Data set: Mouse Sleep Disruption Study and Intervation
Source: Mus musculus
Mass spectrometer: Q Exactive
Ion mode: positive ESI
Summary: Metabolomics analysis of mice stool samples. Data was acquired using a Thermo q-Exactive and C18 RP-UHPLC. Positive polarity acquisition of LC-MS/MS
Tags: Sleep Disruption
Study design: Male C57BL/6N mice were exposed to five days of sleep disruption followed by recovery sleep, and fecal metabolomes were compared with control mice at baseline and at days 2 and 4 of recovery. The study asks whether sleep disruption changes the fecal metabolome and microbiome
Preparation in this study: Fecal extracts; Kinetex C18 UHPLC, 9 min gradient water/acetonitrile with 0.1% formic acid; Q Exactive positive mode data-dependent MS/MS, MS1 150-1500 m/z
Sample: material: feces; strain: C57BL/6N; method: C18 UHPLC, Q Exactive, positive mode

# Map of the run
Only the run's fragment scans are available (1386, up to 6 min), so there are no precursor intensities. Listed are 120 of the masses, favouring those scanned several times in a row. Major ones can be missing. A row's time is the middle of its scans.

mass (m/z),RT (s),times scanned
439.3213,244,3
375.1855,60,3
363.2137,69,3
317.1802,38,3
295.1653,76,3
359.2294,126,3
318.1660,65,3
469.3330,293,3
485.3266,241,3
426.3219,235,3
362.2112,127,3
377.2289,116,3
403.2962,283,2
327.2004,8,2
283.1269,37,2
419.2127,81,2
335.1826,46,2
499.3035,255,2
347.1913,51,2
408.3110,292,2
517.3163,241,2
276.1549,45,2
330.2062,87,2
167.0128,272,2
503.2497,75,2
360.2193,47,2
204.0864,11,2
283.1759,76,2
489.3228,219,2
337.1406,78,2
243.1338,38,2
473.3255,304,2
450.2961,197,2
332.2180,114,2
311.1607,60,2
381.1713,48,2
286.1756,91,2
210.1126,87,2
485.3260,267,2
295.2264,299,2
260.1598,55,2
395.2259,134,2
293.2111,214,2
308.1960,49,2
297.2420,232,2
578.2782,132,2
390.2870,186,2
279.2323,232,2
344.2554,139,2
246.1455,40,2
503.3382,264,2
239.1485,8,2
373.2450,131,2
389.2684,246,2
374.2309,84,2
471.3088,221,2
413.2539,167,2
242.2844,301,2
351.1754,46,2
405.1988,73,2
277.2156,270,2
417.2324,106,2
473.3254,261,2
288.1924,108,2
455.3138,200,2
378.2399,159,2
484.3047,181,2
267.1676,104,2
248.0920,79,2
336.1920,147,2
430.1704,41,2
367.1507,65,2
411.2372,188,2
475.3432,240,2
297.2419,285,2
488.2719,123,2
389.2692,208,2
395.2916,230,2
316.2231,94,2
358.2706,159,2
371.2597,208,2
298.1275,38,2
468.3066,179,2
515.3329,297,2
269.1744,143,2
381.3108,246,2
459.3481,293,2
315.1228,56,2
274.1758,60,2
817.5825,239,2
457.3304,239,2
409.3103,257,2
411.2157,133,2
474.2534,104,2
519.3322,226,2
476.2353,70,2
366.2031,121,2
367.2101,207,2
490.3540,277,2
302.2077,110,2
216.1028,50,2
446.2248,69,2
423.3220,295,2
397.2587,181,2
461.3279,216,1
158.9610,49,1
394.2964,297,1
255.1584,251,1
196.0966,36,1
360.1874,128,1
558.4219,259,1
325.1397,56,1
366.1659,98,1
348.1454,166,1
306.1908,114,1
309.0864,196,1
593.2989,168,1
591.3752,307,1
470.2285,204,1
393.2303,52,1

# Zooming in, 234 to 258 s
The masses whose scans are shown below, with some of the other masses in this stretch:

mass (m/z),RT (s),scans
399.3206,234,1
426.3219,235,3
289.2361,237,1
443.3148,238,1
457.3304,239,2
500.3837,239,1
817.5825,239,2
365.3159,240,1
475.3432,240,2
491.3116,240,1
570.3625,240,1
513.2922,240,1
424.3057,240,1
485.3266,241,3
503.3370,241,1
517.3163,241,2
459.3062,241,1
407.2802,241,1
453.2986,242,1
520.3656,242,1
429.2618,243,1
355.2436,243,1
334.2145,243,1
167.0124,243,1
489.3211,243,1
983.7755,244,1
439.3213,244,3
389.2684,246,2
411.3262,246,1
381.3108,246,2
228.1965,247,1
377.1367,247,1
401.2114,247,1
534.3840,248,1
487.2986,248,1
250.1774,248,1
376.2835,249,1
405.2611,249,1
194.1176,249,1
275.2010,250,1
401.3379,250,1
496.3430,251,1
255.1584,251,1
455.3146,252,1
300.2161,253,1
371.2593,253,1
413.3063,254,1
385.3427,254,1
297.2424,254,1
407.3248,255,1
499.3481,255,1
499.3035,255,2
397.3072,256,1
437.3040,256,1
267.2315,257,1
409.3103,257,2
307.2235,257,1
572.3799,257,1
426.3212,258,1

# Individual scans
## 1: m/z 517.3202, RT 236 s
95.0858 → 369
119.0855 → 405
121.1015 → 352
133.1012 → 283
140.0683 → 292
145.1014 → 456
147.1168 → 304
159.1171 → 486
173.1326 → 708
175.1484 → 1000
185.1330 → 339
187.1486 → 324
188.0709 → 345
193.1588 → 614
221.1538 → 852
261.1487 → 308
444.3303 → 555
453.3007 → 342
Low-mass fragments fit 173.1326 C13H17+, 159.1171 C12H15+, 147.1168 C11H15+, 145.1014 C11H13+, 133.1012 C10H13+, 121.1015 C9H13+, 119.0855 C9H11+, 95.0858 C7H11+.

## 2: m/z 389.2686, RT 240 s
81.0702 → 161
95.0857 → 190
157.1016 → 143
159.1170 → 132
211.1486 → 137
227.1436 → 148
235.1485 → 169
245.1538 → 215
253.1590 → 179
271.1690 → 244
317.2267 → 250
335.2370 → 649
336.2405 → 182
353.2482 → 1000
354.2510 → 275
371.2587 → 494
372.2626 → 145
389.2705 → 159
Ion formula C24H37O4+; adduct and structure open. Class: Steroids and steroid derivatives.
Peak formulas, by exact mass:
- 81.0702 C6H9+
- 95.0857 C7H11+
- 157.1016 C12H13+
- 159.1170 C12H15+
- 211.1486 C16H19+
- 227.1436 C16H19O+
- 245.1538 C16H21O2+
- 271.1690 C18H23O2+
- 317.2267 C24H29+
- 335.2370 C24H31O+ loss of 3 H2O
- 353.2482 C24H33O2+ loss of 2 H2O
- 371.2587 C24H35O3+ loss of H2O
- 389.2705 C24H37O4+ precursor

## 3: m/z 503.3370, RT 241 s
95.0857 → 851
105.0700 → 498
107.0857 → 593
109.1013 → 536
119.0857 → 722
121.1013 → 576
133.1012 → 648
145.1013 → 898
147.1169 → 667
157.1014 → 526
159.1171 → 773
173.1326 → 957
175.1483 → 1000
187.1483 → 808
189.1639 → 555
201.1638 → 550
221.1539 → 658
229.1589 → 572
Tentative: ilexgeninA (C30H46O6, [M+H]+), CC1CCC2(C(=O)O)CCC3(C)C(=CCC4C5(C)CCC(O)C(C)(C(=O)O)C5CCC43C)C2C1(C)O, or a close isomer. Belongs to Lipids and lipid-like molecules > Prenol lipids.
Peak formulas, by exact mass:
- 95.0857 C7H11+
- 105.0700 C8H9+
- 107.0857 C8H11+
- 109.1013 C8H13+
- 119.0857 C9H11+
- 121.1013 C9H13+
- 133.1012 C10H13+
- 145.1013 C11H13+
- 147.1169 C11H15+
- 157.1014 C12H13+
- 159.1171 C12H15+
- 173.1326 C13H17+
- 175.1483 C13H19+
- 187.1483 C14H19+
- 189.1639 C14H21+
- 201.1638 C15H21+
- 221.1539 C14H21O2+

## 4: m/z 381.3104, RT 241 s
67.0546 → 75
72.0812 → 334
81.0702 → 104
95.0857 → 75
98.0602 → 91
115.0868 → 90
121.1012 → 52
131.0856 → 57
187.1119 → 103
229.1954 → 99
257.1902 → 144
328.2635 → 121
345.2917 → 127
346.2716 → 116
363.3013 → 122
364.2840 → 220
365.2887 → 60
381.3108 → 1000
Ion C22H41N2O3+, likely [M+H]+ of C22H40N2O3; structure open. A better scan would help confirm this.
Peak formulas, by exact mass:
- 67.0546 C5H7+
- 72.0812 C4H10N+
- 81.0702 C6H9+
- 95.0857 C7H11+
- 98.0602 C5H8NO+
- 115.0868 C5H11N2O+
- 121.1012 C9H13+
- 131.0856 C10H11+
- 187.1119 C13H15O+
- 328.2635 C22H34NO+ loss of 2 H2O + NH3
- 345.2917 C22H37N2O+ loss of 2 H2O
- 363.3013 C22H39N2O2+ loss of H2O
- 364.2840 C22H38NO3+ loss of NH3
- 381.3108 C22H41N2O3+ precursor

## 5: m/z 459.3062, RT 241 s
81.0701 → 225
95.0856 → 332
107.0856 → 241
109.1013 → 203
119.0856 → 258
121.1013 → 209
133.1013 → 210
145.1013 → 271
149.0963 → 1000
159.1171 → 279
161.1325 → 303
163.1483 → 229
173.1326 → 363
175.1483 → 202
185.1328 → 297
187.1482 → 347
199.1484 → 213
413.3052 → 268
Formula candidates: C23H43N2O7+ 0.50. Top candidate: [M+H]+ of C23H42N2O7. Assuming C23H43N2O7+: peaks explained: 199.1484 C15H19+, 187.1482 C14H19+, 185.1328 C14H17+, 175.1483 C13H19+, 173.1326 C13H17+, 163.1483 C12H19+, 161.1325 C12H17+, 159.1171 C12H15+, 149.0963 C10H13O+, 145.1013 C11H13+, 133.1013 C10H13+, 121.1013 C9H13+, 119.0856 C9H11+, 109.1013 C8H13+, 107.0856 C8H11+, 95.0856 C7H11+, 81.0701 C6H9+.

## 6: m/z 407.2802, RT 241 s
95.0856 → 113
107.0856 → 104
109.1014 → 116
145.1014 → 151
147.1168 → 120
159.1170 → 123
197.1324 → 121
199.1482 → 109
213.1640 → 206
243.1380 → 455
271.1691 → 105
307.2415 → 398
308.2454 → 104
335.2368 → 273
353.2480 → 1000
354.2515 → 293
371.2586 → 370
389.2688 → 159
C24H38O5, seen as [M+H]+. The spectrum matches 3-alpha-7-beta-12-keto, CC(CCC(=O)O)C1CCC2C3C(O)CC4CC(O)CCC4(C)C3CC(=O)C12C (MSI level 2). Class: Lipids and lipid-like molecules > Steroids and steroid derivatives.
Peak formulas, by exact mass:
- 95.0856 C7H11+
- 107.0856 C8H11+
- 109.1014 C8H13+
- 145.1014 C11H13+
- 147.1168 C11H15+
- 159.1170 C12H15+
- 197.1324 C15H17+
- 199.1482 C15H19+
- 213.1640 C16H21+
- 307.2415 C23H31+
- 335.2368 C24H31O+
- 353.2480 C24H33O2+ loss of 3 H2O
- 371.2586 C24H35O3+ loss of 2 H2O
- 389.2688 C24H37O4+ loss of H2O

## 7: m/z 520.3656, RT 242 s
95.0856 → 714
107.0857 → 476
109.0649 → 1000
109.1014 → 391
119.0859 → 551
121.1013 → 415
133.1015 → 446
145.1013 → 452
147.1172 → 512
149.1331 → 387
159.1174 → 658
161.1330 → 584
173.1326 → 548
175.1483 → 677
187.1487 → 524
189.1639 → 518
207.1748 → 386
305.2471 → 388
Appears at about the same time as scan 3, and the two masses fit one molecule, C30H46O6, as [M+H]+ there and [M+NH4]+ here. That would make the ion C30H50NO6+.
Peak formulas, by exact mass:
- 95.0856 C7H11+
- 107.0857 C8H11+
- 109.0649 C7H9O+
- 109.1014 C8H13+
- 119.0859 C9H11+
- 121.1013 C9H13+
- 133.1015 C10H13+
- 145.1013 C11H13+
- 147.1172 C11H15+
- 149.1331 C11H17+
- 159.1174 C12H15+
- 161.1330 C12H17+
- 173.1326 C13H17+
- 175.1483 C13H19+
- 187.1487 C14H19+
- 189.1639 C14H21+
- 207.1748 C14H23O+
- 305.2471 C20H33O2+

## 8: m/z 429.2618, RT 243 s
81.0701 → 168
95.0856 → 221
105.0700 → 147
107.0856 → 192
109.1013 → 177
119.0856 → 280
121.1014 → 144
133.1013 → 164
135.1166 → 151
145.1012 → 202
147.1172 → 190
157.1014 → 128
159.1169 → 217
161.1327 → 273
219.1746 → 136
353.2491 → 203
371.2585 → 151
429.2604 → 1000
Elutes with scan 6, and the two masses fit one molecule, C24H38O5, as [M+H]+ there and [M+Na]+ here. So this ion is probably C24H38NaO5+.
Peak formulas, by exact mass:
- 81.0701 C6H9+
- 95.0856 C7H11+
- 105.0700 C8H9+
- 107.0856 C8H11+
- 109.1013 C8H13+
- 119.0856 C9H11+
- 121.1014 C9H13+
- 133.1013 C10H13+
- 135.1166 C10H15+
- 145.1012 C11H13+
- 147.1172 C11H15+
- 157.1014 C12H13+
- 159.1169 C12H15+
- 161.1327 C12H17+
- 219.1746 C15H23O+
- 353.2491 C24H33O2+
- 429.2604 C24H38NaO5+ precursor

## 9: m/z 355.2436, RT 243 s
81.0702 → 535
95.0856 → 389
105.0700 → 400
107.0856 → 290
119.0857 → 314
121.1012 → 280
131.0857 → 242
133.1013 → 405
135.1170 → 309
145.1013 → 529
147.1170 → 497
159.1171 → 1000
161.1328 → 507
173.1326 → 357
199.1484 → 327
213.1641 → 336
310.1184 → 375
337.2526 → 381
Low-mass fragments fit 173.1326 C13H17+, 161.1328 C12H17+, 159.1171 C12H15+, 147.1170 C11H15+, 145.1013 C11H13+, 135.1170 C10H15+, 133.1013 C10H13+, 131.0857 C10H11+, 121.1012 C9H13+, 119.0857 C9H11+, 107.0856 C8H11+, 105.0700 C8H9+, 95.0856 C7H11+, 81.0702 C6H9+.

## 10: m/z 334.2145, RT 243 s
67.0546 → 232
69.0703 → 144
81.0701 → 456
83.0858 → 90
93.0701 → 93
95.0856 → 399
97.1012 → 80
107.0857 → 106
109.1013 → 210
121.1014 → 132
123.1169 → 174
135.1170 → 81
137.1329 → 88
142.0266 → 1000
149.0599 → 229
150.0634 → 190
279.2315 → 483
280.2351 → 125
Low-mass fragments fit 137.1329 C10H17+, 135.1170 C10H15+, 123.1169 C9H15+, 121.1014 C9H13+, 109.1013 C8H13+, 107.0857 C8H11+, 97.1012 C7H13+, 95.0856 C7H11+, 93.0701 C7H9+, 83.0858 C6H11+, 81.0701 C6H9+, 69.0703 C5H9+, 67.0546 C5H7+.

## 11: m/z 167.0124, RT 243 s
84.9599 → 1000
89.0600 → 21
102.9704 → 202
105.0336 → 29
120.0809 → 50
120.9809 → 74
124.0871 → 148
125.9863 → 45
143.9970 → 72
Probably not a sample metabolite as such: calcium adduct ion, CaC5H7N2O2+.

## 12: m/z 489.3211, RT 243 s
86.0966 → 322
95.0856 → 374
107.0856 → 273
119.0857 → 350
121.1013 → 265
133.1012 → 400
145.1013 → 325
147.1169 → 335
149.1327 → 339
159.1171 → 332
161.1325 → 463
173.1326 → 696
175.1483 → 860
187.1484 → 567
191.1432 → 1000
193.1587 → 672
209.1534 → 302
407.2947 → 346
Low-mass fragments fit 173.1326 C13H17+, 161.1325 C12H17+, 159.1171 C12H15+, 149.1327 C11H17+, 147.1169 C11H15+, 145.1013 C11H13+, 133.1012 C10H13+, 121.1013 C9H13+, 119.0857 C9H11+, 107.0856 C8H11+, 95.0856 C7H11+, 86.0966 C5H12N+.

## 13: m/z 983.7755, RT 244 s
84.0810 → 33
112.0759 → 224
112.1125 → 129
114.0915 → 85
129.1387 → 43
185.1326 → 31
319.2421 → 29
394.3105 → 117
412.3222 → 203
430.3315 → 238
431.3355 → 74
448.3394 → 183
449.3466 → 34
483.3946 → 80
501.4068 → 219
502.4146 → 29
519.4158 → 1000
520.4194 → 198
Ion formula probably C58H103N4O8+.
Peak formulas, by exact mass:
- 112.0759 C6H10NO+
- 112.1125 C7H14N+
- 114.0915 C6H12NO+
- 129.1387 C7H17N2+
- 394.3105 C27H40NO+
- 412.3222 C27H42NO2+
- 430.3315 C27H44NO3+
- 448.3394 C22H46N3O6+
- 483.3946 C31H51N2O2+
- 519.4158 C31H55N2O4+
Chance of each structure for C58H102N4O8 [M+H]+:
- CC(CCC(=O)NCCCNCCCCNCCCNC(=O)CCC(C)C1CCC2C3C(O)CC4CC(O)CCC4(C)C3CC(O)C12C)C1CCC2C3C(O)CC4CC(O)CCC4(C)C3CC(O)C12C (46%)
- none of these (54%)

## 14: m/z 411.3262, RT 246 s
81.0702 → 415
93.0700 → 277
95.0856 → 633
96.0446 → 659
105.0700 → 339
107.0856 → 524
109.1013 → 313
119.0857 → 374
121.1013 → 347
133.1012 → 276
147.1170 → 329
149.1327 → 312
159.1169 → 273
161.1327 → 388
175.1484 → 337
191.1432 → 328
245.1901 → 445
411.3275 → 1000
Ion formula probably C28H43O2+.
Peak formulas, by exact mass:
- 81.0702 C6H9+
- 93.0700 C7H9+
- 95.0856 C7H11+
- 105.0700 C8H9+
- 107.0856 C8H11+
- 109.1013 C8H13+
- 119.0857 C9H11+
- 121.1013 C9H13+
- 133.1012 C10H13+
- 147.1170 C11H15+
- 149.1327 C11H17+
- 159.1169 C12H15+
- 161.1327 C12H17+
- 175.1484 C13H19+
- 191.1432 C13H19O+
- 245.1901 C17H25O+
- 411.3275 C28H43O2+ precursor

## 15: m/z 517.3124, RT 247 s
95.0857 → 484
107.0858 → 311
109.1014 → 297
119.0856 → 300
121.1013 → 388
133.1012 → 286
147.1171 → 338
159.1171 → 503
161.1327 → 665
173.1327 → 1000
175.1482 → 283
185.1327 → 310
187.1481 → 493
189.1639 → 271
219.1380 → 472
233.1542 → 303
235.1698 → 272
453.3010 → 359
Ion C30H45O7+, likely [M+H]+ of C30H44O7; structure open.
Peak formulas, by exact mass:
- 95.0857 C7H11+
- 107.0858 C8H11+
- 109.1014 C8H13+
- 119.0856 C9H11+
- 121.1013 C9H13+
- 133.1012 C10H13+
- 147.1171 C11H15+
- 159.1171 C12H15+
- 161.1327 C12H17+
- 173.1327 C13H17+
- 175.1482 C13H19+
- 185.1327 C14H17+
- 187.1481 C14H19+
- 189.1639 C14H21+
- 219.1380 C14H19O2+
- 233.1542 C15H21O2+
- 235.1698 C15H23O2+
- 453.3010 C29H41O4+ loss of CH2O2 + H2O

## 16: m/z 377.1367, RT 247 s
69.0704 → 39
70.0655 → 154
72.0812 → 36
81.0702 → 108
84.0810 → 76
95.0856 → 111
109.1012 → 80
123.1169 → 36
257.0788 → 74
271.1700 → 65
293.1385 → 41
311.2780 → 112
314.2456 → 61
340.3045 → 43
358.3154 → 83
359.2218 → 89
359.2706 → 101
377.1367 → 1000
Low-mass fragments fit 123.1169 C9H15+, 109.1012 C8H13+, 95.0856 C7H11+, 84.0810 C5H10N+, 81.0702 C6H9+, 72.0812 C4H10N+, 70.0655 C4H8N+, 69.0704 C5H9+.

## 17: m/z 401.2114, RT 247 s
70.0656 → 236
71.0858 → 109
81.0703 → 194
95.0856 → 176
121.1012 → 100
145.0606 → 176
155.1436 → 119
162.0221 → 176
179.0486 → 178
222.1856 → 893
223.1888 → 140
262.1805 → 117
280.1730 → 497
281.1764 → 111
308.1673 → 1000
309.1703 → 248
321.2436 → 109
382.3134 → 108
Ion C19H33N2O5S+, likely [M+H]+ of C19H32N2O5S; structure open. Class: Carboxylic acids and derivatives.
Peak formulas, by exact mass:
- 70.0656 C4H8N+
- 71.0858 C5H11+
- 81.0703 C6H9+
- 95.0856 C7H11+
- 121.1012 C9H13+
- 145.0606 C5H9N2O3+
- 155.1436 C10H19O+
- 162.0221 C5H8NO3S+
- 222.1856 C14H24NO+
- 262.1805 C16H24NO2+
- 280.1730 C16H26NOS+
- 308.1673 C17H26NO2S+ loss of C2H7NO3

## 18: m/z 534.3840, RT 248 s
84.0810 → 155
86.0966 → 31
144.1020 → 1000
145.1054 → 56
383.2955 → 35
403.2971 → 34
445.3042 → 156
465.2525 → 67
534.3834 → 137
Formula candidates: C28H56NO6S+ 0.30. Low-mass fragments fit 84.0810 C5H10N+.

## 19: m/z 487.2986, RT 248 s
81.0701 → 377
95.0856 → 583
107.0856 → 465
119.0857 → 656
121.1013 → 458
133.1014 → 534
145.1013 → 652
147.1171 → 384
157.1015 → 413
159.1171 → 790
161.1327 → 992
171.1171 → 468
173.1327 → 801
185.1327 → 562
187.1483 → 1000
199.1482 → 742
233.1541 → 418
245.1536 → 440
Formula candidates: C28H43N2O3S+ 0.17. Low-mass fragments fit 173.1327 C13H17+, 171.1171 C13H15+, 161.1327 C12H17+, 159.1171 C12H15+, 157.1015 C12H13+, 147.1171 C11H15+, 145.1013 C11H13+, 133.1014 C10H13+, 121.1013 C9H13+, 119.0857 C9H11+, 107.0856 C8H11+, 95.0856 C7H11+, 81.0701 C6H9+.

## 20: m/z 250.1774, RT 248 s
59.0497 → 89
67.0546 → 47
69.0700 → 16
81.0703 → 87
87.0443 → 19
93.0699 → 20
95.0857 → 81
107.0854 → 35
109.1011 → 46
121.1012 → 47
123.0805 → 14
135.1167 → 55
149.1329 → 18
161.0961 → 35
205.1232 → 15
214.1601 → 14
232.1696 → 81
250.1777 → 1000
[M+Na]+ of C13H25NO2; a weak lead is 13-aminotridec-8-enoic acid, NCCCCC=CCCCCCCC(=O)O or something close to it. Class: Fatty Acyls. This ion alone may not settle the call.
Peak formulas, by exact mass:
- 59.0497 C3H7O+
- 67.0546 C5H7+
- 69.0700 C5H9+
- 81.0703 C6H9+
- 87.0443 C4H7O2+
- 93.0699 C7H9+
- 95.0857 C7H11+
- 107.0854 C8H11+
- 109.1011 C8H13+
- 121.1012 C9H13+
- 123.0805 C8H11O+
- 135.1167 C10H15+
- 149.1329 C11H17+
- 250.1777 C13H25NNaO2+ precursor

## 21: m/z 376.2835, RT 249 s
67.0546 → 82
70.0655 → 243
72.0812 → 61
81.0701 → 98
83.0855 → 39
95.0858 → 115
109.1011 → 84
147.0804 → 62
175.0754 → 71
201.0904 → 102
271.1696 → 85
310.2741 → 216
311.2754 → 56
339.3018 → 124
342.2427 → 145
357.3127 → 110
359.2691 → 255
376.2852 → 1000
Ion formula probably C23H38NO3+.
Peak formulas, by exact mass:
- 67.0546 C5H7+
- 70.0655 C4H8N+
- 72.0812 C4H10N+
- 81.0701 C6H9+
- 83.0855 C6H11+
- 95.0858 C7H11+
- 109.1011 C8H13+
- 147.0804 C10H11O+
- 175.0754 C11H11O2+
- 201.0904 C13H13O2+
- 310.2741 C19H36NO2+ loss of C4H2O
- 342.2427 C22H32NO2+
- 376.2852 C23H38NO3+ precursor

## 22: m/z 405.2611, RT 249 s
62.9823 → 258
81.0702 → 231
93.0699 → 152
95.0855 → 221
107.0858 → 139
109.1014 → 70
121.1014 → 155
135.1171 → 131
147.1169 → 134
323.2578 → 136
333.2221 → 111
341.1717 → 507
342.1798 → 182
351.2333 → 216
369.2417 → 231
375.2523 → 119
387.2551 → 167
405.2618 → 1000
Ion C24H37O5+, likely [M+H]+ of C24H36O5; structure open. Class: Steroids and steroid derivatives. A better scan would help confirm this.
Peak formulas, by exact mass:
- 81.0702 C6H9+
- 93.0699 C7H9+
- 95.0855 C7H11+
- 107.0858 C8H11+
- 109.1014 C8H13+
- 121.1014 C9H13+
- 135.1171 C10H15+
- 147.1169 C11H15+
- 323.2578 C20H35O3+ loss of C4H2O2
- 333.2221 C24H29O+
- 351.2333 C24H31O2+ loss of 3 H2O
- 369.2417 C24H33O3+ loss of 2 H2O
- 375.2523 C23H35O4+ loss of CH2O
- 387.2551 C24H35O4+ loss of H2O
- 405.2618 C24H37O5+ precursor
Chance of each structure for C24H36O5 [M+H]+:
- 6,7-diketolithocholic acid, CC(CCC(=O)O)C1CCC2C3C(=O)C(=O)C4CC(O)CCC4(C)C3CCC12C (4%)
- CC(CCC(=O)O)C1CCC2C3CCC4CC(O)C(=O)C(=O)C4(C)C3CCC12C (3%)
- 2beta,3beta-Dihydroxy-6-oxo-5alpha-chol-7-en-24-oic acid, CC(CCC(=O)O)C1CCC2C3=CC(=O)C4CC(O)C(O)CC4(C)C3CCC21C (3%)
- none of these (90%)

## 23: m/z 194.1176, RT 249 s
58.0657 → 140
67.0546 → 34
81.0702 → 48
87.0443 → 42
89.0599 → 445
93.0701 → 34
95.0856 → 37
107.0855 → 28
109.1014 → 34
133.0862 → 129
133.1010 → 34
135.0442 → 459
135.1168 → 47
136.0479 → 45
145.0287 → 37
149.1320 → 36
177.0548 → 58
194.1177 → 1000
Ion formula C11H16NO2+; adduct and structure open.
Peak formulas, by exact mass:
- 58.0657 C3H8N+
- 67.0546 C5H7+
- 81.0702 C6H9+
- 87.0443 C4H7O2+
- 93.0701 C7H9+
- 95.0856 C7H11+ loss of C4H5NO2
- 107.0855 C8H11+ loss of C3H5NO2
- 109.1014 C8H13+ loss of C3H3NO2
- 133.1010 C10H13+ loss of CH3NO2
- 135.0442 C8H7O2+ loss of C3H9N
- 135.1168 C10H15+ loss of CHNO2
- 194.1177 C11H16NO2+ precursor
Chance of each structure for C11H16NO2 [M]+:
- (4-carboxyphenyl)methyl-trimethylazanium, C[N+](C)(C)Cc1ccc(C(=O)O)cc1 (15%)
- none of these (85%)

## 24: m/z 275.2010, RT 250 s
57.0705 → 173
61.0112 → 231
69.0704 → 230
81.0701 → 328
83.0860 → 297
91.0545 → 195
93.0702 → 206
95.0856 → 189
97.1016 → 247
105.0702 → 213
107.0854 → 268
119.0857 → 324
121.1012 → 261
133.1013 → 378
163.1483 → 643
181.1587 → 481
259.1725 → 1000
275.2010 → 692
Ion formula C18H27O2+; adduct and structure open.
Peak formulas, by exact mass:
- 57.0705 C4H9+
- 69.0704 C5H9+
- 81.0701 C6H9+
- 83.0860 C6H11+
- 91.0545 C7H7+
- 93.0702 C7H9+
- 95.0856 C7H11+
- 97.1016 C7H13+
- 105.0702 C8H9+
- 107.0854 C8H11+
- 119.0857 C9H11+
- 121.1012 C9H13+
- 133.1013 C10H13+
- 163.1483 C12H19+
- 181.1587 C12H21O+ loss of C6H6O
- 275.2010 C18H27O2+ precursor

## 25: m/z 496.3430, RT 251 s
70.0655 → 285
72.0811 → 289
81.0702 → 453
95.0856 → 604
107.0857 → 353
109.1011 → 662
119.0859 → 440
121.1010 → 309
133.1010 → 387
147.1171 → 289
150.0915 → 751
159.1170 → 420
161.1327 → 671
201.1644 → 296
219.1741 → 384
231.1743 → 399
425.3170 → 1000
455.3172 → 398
Low-mass fragments fit 161.1327 C12H17+, 159.1170 C12H15+, 147.1171 C11H15+, 133.1010 C10H13+, 121.1010 C9H13+, 119.0859 C9H11+, 109.1011 C8H13+, 107.0857 C8H11+, 95.0856 C7H11+, 81.0702 C6H9+, 72.0811 C4H10N+, 70.0655 C4H8N+.

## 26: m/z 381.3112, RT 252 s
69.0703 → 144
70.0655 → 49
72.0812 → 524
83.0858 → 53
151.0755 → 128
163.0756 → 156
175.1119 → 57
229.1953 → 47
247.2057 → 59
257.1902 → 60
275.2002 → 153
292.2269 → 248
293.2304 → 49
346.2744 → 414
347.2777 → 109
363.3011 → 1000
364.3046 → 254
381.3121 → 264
Ion C22H41N2O3+, likely [M+H]+ of C22H40N2O3; structure open.
Peak formulas, by exact mass:
- 69.0703 C5H9+
- 70.0655 C4H8N+
- 72.0812 C4H10N+
- 83.0858 C6H11+
- 151.0755 C9H11O2+
- 163.0756 C10H11O2+
- 175.1119 C12H15O+
- 247.2057 C17H27O+
- 292.2269 C18H30NO2+ loss of C4H11NO
- 346.2744 C22H36NO2+ loss of H2O + NH3
- 363.3011 C22H39N2O2+ loss of H2O
- 381.3121 C22H41N2O3+ precursor

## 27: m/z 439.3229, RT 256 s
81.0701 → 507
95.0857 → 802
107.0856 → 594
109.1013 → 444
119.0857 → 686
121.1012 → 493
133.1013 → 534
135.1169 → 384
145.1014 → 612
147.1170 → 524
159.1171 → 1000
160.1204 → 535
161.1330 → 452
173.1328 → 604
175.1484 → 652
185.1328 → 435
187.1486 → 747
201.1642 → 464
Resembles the [M+H]+ spectrum of 3-Hydroxy-11-ursen-28,13-olide (CC1CCC23CCC4(C)C5(C)CCC6C(C)(C)C(O)CCC6(C)C5C=CC4(OC2=O)C3C1C, m/z 455.3520); the precursor differs by -CH4. Formula C29H42O3, [M+H]+. The link is tentative.
Peak formulas, by exact mass:
- 81.0701 C6H9+
- 95.0857 C7H11+
- 107.0856 C8H11+
- 109.1013 C8H13+
- 119.0857 C9H11+
- 121.1012 C9H13+
- 133.1013 C10H13+
- 135.1169 C10H15+
- 145.1014 C11H13+
- 147.1170 C11H15+
- 159.1171 C12H15+
- 161.1330 C12H17+
- 173.1328 C13H17+
- 175.1484 C13H19+
- 185.1328 C14H17+
- 187.1486 C14H19+
- 201.1642 C15H21+

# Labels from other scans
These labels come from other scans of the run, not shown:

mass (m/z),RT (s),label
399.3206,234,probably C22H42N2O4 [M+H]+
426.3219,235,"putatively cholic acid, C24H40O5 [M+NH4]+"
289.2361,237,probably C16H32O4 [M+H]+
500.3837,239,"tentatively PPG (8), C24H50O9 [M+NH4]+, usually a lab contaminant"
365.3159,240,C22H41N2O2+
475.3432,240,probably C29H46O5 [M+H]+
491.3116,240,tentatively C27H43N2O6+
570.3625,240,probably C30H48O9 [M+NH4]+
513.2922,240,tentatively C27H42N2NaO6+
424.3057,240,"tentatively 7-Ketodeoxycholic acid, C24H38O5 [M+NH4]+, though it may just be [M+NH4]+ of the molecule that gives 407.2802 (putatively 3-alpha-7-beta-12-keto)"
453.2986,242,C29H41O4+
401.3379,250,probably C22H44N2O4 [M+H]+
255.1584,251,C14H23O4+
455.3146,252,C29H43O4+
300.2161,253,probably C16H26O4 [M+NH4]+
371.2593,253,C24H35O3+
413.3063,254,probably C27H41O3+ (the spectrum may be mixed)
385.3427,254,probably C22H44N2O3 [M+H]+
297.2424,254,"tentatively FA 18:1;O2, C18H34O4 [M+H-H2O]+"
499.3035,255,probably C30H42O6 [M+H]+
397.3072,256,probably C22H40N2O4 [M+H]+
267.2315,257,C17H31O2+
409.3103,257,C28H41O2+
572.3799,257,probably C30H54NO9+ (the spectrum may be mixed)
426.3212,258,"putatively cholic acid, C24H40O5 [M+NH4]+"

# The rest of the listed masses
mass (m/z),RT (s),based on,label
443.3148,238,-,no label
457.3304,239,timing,probably [M+H-H2O]+ of the molecule that gives 475.3432 (C29H46O5)
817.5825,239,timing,probably [2M+H]+ of the molecule that gives 426.3219 (putatively cholic acid)
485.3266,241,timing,probably [M+H-H2O]+ of the molecule that gives 503.3370 (tentatively ilexgeninA or an isomer)
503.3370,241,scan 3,"tentatively ilexgeninA or an isomer, C30H46O6 [M+H]+"
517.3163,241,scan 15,probably C30H44O7 [M+H]+
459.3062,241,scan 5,no label
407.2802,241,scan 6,"putatively 3-alpha-7-beta-12-keto, C24H38O5 [M+H]+"
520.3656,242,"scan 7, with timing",probably [M+NH4]+ of the molecule that gives 503.3370 (tentatively ilexgeninA or an isomer)
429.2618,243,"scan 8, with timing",probably [M+Na]+ of the molecule that gives 407.2802 (putatively 3-alpha-7-beta-12-keto)
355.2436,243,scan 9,no label
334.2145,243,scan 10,no label
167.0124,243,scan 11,probably a calcium adduct ion
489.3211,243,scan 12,no label
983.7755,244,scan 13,tentatively C58H103N4O8+
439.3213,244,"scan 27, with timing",probably [M+H-2H2O]+ of the molecule that gives 475.3432 (C29H46O5)
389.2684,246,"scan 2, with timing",probably [M+H-H2O]+ of the molecule that gives 407.2802 (putatively 3-alpha-7-beta-12-keto)
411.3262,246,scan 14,tentatively C28H43O2+
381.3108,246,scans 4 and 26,probably C22H40N2O3 [M+H]+
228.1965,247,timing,probably [M+H]+ of the molecule that gives 250.1774 (tentatively 13-aminotridec-8-enoic acid or an isomer)
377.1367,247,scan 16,no label
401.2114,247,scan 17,probably C19H32N2O5S [M+H]+
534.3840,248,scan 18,no label
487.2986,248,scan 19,no label
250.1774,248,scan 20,"tentatively 13-aminotridec-8-enoic acid or an isomer, C13H25NO2 [M+Na]+"
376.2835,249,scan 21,tentatively C23H38NO3+
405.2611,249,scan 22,probably C24H36O5 [M+H]+
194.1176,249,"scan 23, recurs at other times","C11H16NO2+ (perhaps background, or a peak's tail)"
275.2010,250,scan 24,C18H27O2+
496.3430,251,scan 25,no label
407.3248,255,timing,probably [M+Na]+ of the molecule that gives 385.3427 (C22H44N2O3)
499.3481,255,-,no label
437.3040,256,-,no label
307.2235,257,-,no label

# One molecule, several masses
- At 235 s, 2 masses probably come from one molecule, putatively cholic acid (C24H40O5): 426.3219 [M+NH4]+ and 817.5825 [2M+H]+.
- At 240 s, 3 masses probably come from one molecule, C29H46O5: 475.3432 [M+H]+, 457.3304 [M+H-H2O]+ and 439.3213 [M+H-2H2O]+.
- At 241 s, 3 masses probably come from one molecule, tentatively ilexgeninA or an isomer (C30H46O6): 503.3370 [M+H]+, 520.3656 [M+NH4]+ and 485.3266 [M+H-H2O]+.
- At 241 s, 3 masses probably come from one molecule, putatively 3-alpha-7-beta-12-keto (C24H38O5): 407.2802 [M+H]+, 429.2618 [M+Na]+ and 389.2684 [M+H-H2O]+.
- At 248 s, 2 masses probably come from one molecule, tentatively 13-aminotridec-8-enoic acid or an isomer (C13H25NO2): 250.1774 [M+Na]+ and 228.1965 [M+H]+.
- At 254 s, 2 masses probably come from one molecule, C22H44N2O3: 385.3427 [M+H]+ and 407.3248 [M+Na]+.